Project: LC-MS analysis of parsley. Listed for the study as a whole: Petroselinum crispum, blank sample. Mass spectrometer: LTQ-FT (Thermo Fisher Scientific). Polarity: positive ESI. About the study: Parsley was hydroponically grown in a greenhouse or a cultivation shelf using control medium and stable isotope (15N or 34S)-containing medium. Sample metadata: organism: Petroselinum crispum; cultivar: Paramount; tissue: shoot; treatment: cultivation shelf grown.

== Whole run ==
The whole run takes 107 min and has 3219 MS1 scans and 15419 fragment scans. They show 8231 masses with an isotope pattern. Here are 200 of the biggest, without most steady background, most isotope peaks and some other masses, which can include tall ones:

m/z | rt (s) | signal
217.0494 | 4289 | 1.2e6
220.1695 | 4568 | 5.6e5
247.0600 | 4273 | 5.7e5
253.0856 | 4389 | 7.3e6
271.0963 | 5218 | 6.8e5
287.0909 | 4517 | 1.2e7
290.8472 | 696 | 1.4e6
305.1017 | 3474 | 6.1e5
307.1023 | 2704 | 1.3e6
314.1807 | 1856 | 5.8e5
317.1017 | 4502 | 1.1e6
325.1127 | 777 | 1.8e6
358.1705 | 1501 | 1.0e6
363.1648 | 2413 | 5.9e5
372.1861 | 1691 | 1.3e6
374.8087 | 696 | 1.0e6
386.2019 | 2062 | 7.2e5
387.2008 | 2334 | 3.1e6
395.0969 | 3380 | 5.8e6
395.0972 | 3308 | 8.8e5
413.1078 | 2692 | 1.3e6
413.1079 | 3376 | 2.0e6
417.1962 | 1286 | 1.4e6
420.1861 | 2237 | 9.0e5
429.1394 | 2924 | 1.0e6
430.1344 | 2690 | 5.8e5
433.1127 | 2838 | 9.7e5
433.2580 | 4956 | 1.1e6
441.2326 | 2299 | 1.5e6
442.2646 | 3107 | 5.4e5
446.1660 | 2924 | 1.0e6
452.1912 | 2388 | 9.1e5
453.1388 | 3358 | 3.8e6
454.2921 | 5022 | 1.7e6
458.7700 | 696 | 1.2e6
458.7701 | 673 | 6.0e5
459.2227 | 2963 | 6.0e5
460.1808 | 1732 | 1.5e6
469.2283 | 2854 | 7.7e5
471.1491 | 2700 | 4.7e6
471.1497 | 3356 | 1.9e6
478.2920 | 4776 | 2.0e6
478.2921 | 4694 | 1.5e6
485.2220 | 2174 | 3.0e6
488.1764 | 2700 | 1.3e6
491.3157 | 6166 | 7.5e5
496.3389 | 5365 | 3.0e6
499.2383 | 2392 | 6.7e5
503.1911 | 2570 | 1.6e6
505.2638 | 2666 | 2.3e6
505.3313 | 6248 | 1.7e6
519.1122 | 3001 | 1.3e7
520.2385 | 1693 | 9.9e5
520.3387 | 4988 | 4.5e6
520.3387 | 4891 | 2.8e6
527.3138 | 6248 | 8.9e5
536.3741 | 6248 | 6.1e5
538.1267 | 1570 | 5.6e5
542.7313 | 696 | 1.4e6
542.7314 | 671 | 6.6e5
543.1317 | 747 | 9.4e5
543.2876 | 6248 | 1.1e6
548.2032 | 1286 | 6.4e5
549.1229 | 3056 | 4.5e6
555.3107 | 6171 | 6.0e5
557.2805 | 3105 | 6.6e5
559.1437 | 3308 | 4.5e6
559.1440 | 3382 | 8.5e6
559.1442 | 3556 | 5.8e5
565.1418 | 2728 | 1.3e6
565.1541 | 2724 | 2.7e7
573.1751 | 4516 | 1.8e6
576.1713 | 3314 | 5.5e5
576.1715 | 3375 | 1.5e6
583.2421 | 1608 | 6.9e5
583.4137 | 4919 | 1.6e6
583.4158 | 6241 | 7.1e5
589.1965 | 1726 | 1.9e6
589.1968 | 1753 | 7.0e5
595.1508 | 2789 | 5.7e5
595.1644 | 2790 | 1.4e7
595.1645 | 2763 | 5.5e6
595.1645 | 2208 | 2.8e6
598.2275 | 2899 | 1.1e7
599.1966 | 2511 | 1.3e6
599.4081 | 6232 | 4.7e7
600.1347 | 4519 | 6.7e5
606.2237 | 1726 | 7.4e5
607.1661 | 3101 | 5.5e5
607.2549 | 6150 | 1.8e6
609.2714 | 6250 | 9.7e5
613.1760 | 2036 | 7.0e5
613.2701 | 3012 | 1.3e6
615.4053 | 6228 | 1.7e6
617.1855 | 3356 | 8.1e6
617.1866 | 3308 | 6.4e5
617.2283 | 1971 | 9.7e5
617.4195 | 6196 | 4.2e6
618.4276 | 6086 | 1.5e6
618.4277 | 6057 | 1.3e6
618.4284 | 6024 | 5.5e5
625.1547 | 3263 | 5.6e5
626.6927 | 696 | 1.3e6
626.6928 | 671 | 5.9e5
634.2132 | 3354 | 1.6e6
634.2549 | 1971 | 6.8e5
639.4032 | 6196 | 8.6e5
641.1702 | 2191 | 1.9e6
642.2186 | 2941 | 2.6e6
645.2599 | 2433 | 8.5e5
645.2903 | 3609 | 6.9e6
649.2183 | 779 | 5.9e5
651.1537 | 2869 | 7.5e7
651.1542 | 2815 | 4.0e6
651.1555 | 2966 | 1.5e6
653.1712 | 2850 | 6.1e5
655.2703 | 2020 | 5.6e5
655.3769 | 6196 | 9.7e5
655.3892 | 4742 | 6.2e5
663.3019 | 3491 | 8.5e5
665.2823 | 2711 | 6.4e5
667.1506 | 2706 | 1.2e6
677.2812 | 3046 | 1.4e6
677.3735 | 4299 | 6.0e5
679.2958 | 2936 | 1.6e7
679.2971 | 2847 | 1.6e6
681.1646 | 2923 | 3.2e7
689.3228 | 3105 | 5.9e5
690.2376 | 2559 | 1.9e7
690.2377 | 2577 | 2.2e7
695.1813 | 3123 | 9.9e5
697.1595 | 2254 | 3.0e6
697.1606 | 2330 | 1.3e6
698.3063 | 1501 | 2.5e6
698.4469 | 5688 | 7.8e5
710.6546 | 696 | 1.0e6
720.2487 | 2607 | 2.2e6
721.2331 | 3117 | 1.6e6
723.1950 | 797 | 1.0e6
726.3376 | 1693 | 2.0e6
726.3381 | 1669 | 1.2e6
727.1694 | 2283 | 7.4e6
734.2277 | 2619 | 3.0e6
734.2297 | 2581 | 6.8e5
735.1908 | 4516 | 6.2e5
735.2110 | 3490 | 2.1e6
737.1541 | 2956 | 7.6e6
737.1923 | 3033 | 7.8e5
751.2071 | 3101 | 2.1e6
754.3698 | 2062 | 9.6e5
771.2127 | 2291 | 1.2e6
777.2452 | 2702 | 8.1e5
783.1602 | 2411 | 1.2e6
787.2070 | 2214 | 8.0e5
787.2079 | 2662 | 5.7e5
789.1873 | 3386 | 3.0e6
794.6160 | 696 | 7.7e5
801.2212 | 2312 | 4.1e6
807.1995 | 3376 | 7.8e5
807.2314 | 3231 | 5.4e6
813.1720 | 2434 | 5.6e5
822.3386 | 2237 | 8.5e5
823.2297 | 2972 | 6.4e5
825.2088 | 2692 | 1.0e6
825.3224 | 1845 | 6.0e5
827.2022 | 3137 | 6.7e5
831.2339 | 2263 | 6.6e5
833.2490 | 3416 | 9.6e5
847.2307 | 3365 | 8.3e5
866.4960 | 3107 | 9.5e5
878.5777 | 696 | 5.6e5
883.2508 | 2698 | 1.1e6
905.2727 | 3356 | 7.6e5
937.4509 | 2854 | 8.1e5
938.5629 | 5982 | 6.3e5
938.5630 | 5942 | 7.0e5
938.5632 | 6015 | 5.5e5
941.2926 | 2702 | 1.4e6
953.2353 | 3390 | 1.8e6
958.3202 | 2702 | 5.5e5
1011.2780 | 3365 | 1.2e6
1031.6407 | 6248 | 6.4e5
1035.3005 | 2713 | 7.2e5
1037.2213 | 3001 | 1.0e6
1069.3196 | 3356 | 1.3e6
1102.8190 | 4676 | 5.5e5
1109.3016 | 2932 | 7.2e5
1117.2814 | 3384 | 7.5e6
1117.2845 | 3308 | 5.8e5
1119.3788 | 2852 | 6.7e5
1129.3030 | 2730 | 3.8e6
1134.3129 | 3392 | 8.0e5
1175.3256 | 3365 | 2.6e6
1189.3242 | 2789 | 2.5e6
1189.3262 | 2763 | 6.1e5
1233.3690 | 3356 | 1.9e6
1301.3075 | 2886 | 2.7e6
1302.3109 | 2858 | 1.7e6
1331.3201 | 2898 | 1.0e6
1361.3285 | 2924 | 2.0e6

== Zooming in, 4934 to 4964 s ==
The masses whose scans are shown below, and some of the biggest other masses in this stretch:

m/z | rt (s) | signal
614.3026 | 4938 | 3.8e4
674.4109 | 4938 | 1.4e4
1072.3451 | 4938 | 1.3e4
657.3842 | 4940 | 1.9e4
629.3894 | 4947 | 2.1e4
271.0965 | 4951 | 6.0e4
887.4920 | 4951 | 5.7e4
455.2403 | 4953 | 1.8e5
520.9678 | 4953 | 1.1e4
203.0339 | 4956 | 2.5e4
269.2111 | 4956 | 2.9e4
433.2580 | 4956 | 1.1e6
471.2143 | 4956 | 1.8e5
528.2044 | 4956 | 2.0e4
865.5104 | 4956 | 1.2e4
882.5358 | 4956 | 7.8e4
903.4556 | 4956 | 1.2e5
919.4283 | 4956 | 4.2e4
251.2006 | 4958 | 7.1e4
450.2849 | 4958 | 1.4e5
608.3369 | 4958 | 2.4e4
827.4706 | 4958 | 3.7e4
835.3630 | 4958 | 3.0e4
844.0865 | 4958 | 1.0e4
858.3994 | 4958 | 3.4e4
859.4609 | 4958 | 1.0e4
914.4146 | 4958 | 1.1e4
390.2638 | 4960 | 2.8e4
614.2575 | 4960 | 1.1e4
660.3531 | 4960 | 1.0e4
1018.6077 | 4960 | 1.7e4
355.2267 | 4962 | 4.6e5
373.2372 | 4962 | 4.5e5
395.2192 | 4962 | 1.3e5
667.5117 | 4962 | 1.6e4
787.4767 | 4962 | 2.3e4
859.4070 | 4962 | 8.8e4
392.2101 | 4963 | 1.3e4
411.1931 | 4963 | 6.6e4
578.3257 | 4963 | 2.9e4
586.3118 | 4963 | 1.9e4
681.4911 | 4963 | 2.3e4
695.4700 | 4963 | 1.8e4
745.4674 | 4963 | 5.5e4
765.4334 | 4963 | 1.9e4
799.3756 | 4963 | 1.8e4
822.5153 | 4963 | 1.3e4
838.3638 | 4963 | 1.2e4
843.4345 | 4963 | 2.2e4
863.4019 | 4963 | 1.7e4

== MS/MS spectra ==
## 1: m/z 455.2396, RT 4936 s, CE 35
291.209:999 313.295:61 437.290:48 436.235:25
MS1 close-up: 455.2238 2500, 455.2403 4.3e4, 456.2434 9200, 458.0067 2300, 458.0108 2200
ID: Ion formula probably C25H36NaO6+.

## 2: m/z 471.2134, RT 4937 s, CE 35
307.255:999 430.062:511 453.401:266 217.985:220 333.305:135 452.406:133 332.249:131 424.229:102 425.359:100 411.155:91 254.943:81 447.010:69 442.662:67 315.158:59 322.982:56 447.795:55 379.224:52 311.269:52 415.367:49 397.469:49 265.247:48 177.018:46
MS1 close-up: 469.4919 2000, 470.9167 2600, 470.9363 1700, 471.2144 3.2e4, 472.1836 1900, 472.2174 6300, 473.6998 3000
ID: Appears at about the same time as scan 1, and together they fit one molecule, C25H36O6, as [M+Na]+ there and [M+K]+ here. The ion is then C25H36KO6+.

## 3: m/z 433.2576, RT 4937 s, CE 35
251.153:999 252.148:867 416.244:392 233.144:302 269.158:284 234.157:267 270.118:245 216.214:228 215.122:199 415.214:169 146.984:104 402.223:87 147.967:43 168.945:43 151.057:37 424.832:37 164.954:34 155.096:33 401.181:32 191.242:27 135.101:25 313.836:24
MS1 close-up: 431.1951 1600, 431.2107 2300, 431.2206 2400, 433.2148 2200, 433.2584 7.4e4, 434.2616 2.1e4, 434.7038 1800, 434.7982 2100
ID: Elutes with scan 1, and together they fit one molecule, C25H36O6, as [M+Na]+ there and [M+H]+ here. The ion is then C25H37O6+.

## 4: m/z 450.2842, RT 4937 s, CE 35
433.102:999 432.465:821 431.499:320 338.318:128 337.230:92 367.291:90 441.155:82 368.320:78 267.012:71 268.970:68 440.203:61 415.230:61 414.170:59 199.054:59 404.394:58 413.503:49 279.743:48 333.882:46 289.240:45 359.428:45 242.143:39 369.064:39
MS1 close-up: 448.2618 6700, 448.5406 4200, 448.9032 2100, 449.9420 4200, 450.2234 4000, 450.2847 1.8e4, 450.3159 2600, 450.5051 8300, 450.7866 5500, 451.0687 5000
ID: Appears at about the same time as scan 1, and the two masses fit one molecule, C25H36O6, as [M+Na]+ there and [M+NH4]+ here. That would make the ion C25H40NO6+.

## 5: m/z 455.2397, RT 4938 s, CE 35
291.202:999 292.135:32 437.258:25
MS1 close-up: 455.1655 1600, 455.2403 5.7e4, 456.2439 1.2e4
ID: Ion formula probably C25H36NaO6+. Another ion of the same compound would help confirm this. Some main peaks are unassigned, so the spectrum may be mixed.

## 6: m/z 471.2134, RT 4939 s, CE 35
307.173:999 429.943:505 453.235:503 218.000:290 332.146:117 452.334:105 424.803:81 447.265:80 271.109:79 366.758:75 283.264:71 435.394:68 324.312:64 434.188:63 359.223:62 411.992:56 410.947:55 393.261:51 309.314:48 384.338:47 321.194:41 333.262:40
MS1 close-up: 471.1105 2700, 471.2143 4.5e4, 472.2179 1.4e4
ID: Elutes with scan 1, and together they fit one molecule, C25H36O6, as [M+Na]+ there and [M+K]+ here. So this ion is probably C25H36KO6+.

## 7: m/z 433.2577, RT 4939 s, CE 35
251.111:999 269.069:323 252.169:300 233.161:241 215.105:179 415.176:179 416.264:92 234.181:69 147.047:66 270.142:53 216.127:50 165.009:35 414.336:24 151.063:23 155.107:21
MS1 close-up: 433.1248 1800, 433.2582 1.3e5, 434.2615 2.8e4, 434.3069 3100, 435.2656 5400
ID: Comes out with scan 1, and together they fit one molecule, C25H36O6, as [M+Na]+ there and [M+H]+ here. The ion is then C25H37O6+.

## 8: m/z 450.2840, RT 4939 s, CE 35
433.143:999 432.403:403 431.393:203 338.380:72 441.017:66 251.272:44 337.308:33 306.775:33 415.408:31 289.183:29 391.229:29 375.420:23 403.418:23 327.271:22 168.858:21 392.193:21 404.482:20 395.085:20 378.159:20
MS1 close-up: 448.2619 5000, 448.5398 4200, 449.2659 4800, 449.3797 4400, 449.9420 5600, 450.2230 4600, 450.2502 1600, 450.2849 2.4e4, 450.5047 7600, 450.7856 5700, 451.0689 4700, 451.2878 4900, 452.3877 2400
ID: Appears at about the same time as scan 1, and together they fit one molecule, C25H36O6, as [M+Na]+ there and [M+NH4]+ here. That would make the ion C25H40NO6+.

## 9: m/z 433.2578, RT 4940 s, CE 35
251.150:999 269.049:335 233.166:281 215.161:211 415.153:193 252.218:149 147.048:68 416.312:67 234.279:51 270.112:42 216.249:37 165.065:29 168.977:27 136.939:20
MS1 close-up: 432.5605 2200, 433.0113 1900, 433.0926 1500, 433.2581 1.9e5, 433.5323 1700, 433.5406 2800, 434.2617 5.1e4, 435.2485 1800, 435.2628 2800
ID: Comes out with scan 1, and the two masses fit one molecule, C25H36O6, as [M+Na]+ there and [M+H]+ here. That would make the ion C25H37O6+.

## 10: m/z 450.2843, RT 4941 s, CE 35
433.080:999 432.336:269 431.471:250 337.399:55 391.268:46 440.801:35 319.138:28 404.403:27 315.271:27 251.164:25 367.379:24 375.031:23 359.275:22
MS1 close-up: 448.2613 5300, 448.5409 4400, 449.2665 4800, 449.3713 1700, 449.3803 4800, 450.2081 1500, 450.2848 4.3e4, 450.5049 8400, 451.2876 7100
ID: Appears at about the same time as scan 1, and the two masses fit one molecule, C25H36O6, as [M+Na]+ there and [M+NH4]+ here. That would make the ion C25H40NO6+.

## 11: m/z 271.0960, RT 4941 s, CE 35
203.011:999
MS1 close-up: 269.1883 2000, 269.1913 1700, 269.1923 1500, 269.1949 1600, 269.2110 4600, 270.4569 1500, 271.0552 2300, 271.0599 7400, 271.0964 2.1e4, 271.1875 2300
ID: Ion formula probably C16H15O4+. A better scan would help confirm this. Some main peaks are unassigned, so the spectrum may be mixed.

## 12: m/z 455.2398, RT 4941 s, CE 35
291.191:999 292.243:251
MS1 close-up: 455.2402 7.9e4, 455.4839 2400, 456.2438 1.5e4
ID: Ion formula probably C25H36NaO6+. Another ion of the same compound would help confirm this.

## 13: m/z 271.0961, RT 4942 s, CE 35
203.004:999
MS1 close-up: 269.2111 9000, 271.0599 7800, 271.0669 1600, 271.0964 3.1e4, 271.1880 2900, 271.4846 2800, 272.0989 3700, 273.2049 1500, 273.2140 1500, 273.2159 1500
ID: Ion formula probably C16H15O4+. A better scan would help confirm this. Some main peaks are unassigned, so the spectrum may be mixed.

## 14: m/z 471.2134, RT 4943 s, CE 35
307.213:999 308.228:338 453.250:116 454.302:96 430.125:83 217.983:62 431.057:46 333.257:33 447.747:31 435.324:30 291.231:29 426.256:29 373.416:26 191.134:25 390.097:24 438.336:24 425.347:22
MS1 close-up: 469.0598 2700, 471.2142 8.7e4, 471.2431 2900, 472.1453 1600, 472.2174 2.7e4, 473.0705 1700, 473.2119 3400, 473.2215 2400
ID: Comes out with scan 1, and together they fit one molecule, C25H36O6, as [M+Na]+ there and [M+K]+ here. So this ion is probably C25H36KO6+.

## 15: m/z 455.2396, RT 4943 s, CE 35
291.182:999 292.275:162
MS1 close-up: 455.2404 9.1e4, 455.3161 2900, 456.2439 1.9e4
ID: Ion formula probably C25H36NaO6+. Another ion of the same compound would help confirm this.

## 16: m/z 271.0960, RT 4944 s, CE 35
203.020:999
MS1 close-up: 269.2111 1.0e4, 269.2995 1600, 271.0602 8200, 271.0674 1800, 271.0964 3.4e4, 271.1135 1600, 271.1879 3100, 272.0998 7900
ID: Ion formula probably C16H15O4+. A better scan would help confirm this. Some main peaks are unassigned, so the spectrum may be mixed.

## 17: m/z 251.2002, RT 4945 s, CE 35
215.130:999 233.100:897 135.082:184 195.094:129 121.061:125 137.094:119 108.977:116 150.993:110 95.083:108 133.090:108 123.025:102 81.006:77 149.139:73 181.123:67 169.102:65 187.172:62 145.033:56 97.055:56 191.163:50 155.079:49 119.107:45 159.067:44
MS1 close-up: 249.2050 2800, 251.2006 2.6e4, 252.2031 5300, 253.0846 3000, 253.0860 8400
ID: No confident formula. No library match.

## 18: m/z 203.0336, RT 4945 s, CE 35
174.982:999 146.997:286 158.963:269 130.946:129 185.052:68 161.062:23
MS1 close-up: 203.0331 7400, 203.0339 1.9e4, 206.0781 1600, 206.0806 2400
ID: Reads as inorganic or metal-containing ion.

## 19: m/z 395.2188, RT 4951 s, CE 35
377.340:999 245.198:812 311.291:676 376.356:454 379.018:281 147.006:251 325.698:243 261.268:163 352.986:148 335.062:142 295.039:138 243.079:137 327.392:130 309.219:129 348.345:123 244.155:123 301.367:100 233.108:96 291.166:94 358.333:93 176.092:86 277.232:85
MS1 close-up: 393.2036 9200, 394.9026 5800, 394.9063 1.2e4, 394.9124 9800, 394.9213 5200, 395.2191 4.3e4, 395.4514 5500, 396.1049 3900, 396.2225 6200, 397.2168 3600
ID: Losses from the precursor: C3H2O3 to 309.219. No confident formula. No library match.

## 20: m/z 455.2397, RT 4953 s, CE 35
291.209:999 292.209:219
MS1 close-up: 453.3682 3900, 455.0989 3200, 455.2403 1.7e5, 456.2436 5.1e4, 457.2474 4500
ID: Ion formula probably C25H36NaO6+. Another ion of the same compound would help confirm this.

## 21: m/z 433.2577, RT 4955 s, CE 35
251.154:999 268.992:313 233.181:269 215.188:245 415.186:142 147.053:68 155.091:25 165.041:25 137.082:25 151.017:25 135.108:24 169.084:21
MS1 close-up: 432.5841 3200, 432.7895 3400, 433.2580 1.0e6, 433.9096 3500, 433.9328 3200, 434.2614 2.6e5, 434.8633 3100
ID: This mass peaks at the same time as that of scan 1, and the two masses fit one molecule, C25H36O6, as [M+Na]+ there and [M+H]+ here. That would make the ion C25H37O6+.

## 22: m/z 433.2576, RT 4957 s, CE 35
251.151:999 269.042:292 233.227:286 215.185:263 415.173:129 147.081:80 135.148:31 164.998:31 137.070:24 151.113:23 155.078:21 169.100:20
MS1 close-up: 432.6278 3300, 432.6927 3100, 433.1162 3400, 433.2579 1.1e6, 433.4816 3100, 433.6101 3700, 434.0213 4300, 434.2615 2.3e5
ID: This mass peaks at the same time as that of scan 1, and together they fit one molecule, C25H36O6, as [M+Na]+ there and [M+H]+ here. That would make the ion C25H37O6+.

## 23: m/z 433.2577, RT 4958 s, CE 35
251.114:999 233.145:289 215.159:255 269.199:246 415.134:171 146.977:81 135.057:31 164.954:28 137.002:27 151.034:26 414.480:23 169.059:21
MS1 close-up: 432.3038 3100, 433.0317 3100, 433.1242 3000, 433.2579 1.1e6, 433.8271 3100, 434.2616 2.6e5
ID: This mass peaks at the same time as that of scan 1, and together they fit one molecule, C25H36O6, as [M+Na]+ there and [M+H]+ here. The ion is then C25H37O6+.

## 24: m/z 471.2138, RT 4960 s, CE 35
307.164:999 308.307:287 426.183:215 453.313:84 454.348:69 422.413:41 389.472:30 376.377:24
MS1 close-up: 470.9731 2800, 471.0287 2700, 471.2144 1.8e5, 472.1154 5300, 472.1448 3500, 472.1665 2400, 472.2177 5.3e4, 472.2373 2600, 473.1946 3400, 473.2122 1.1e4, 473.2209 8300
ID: This mass peaks at the same time as that of scan 1, and together they fit one molecule, C25H36O6, as [M+Na]+ there and [M+K]+ here. The ion is then C25H36KO6+.

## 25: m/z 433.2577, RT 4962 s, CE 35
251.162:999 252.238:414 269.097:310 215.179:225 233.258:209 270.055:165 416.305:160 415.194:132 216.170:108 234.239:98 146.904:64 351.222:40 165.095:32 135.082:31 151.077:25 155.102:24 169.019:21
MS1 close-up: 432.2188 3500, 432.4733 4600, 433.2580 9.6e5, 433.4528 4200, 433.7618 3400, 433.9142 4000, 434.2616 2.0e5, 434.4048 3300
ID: This mass peaks at the same time as that of scan 1, and together they fit one molecule, C25H36O6, as [M+Na]+ there and [M+H]+ here. That would make the ion C25H37O6+.

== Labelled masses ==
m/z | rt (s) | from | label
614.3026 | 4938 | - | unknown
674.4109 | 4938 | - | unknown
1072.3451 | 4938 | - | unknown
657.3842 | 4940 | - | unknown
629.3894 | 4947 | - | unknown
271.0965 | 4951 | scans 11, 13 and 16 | tentatively C16H15O4+ (the spectrum may be mixed)
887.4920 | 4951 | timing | probably [2M+Na]+ of the molecule that gives 433.2580 (tentatively C25H36O6)
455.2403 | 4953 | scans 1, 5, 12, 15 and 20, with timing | probably [M+Na]+ of the molecule that gives 433.2580 (tentatively C25H36O6)
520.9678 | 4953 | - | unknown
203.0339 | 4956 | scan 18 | probably an inorganic or metal-containing ion
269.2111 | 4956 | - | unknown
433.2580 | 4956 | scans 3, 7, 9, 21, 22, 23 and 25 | tentatively C25H37O6+ (the spectrum may be mixed), which with 455.2403, 471.2143, 865.5104, 887.4920 and 882.5358 fits [M+H]+ of C25H36O6
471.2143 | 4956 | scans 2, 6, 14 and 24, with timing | probably [M+K]+ of the molecule that gives 433.2580 (tentatively C25H36O6)
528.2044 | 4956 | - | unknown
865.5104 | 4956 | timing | probably [2M+H]+ of the molecule that gives 433.2580 (tentatively C25H36O6)
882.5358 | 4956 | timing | probably [2M+NH4]+ of the molecule that gives 433.2580 (tentatively C25H36O6)
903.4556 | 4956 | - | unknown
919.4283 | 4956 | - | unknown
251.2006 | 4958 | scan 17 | unknown
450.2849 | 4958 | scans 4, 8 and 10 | tentatively C25H40NO6+ (the spectrum may be mixed)
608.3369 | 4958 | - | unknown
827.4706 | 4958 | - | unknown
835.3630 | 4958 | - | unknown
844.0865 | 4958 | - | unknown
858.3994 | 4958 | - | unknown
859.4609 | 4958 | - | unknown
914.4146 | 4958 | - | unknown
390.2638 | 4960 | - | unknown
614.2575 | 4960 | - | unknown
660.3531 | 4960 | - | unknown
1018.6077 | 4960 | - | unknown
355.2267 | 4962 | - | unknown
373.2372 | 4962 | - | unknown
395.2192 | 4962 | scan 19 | unknown
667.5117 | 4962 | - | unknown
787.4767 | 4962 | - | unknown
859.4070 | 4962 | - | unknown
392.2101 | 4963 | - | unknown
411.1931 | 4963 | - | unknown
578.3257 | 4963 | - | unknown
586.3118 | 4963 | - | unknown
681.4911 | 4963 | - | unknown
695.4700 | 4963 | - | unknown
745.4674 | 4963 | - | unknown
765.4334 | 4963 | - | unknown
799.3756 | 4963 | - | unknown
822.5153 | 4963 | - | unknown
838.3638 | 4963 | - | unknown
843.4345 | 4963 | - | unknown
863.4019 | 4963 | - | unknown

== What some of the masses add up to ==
- At 4956 s, 6 masses probably come from one molecule, C25H36O6: 433.2580 [M+H]+, 455.2403 [M+Na]+, 471.2143 [M+K]+, 865.5104 [2M+H]+, 887.4920 [2M+Na]+ and 882.5358 [2M+NH4]+.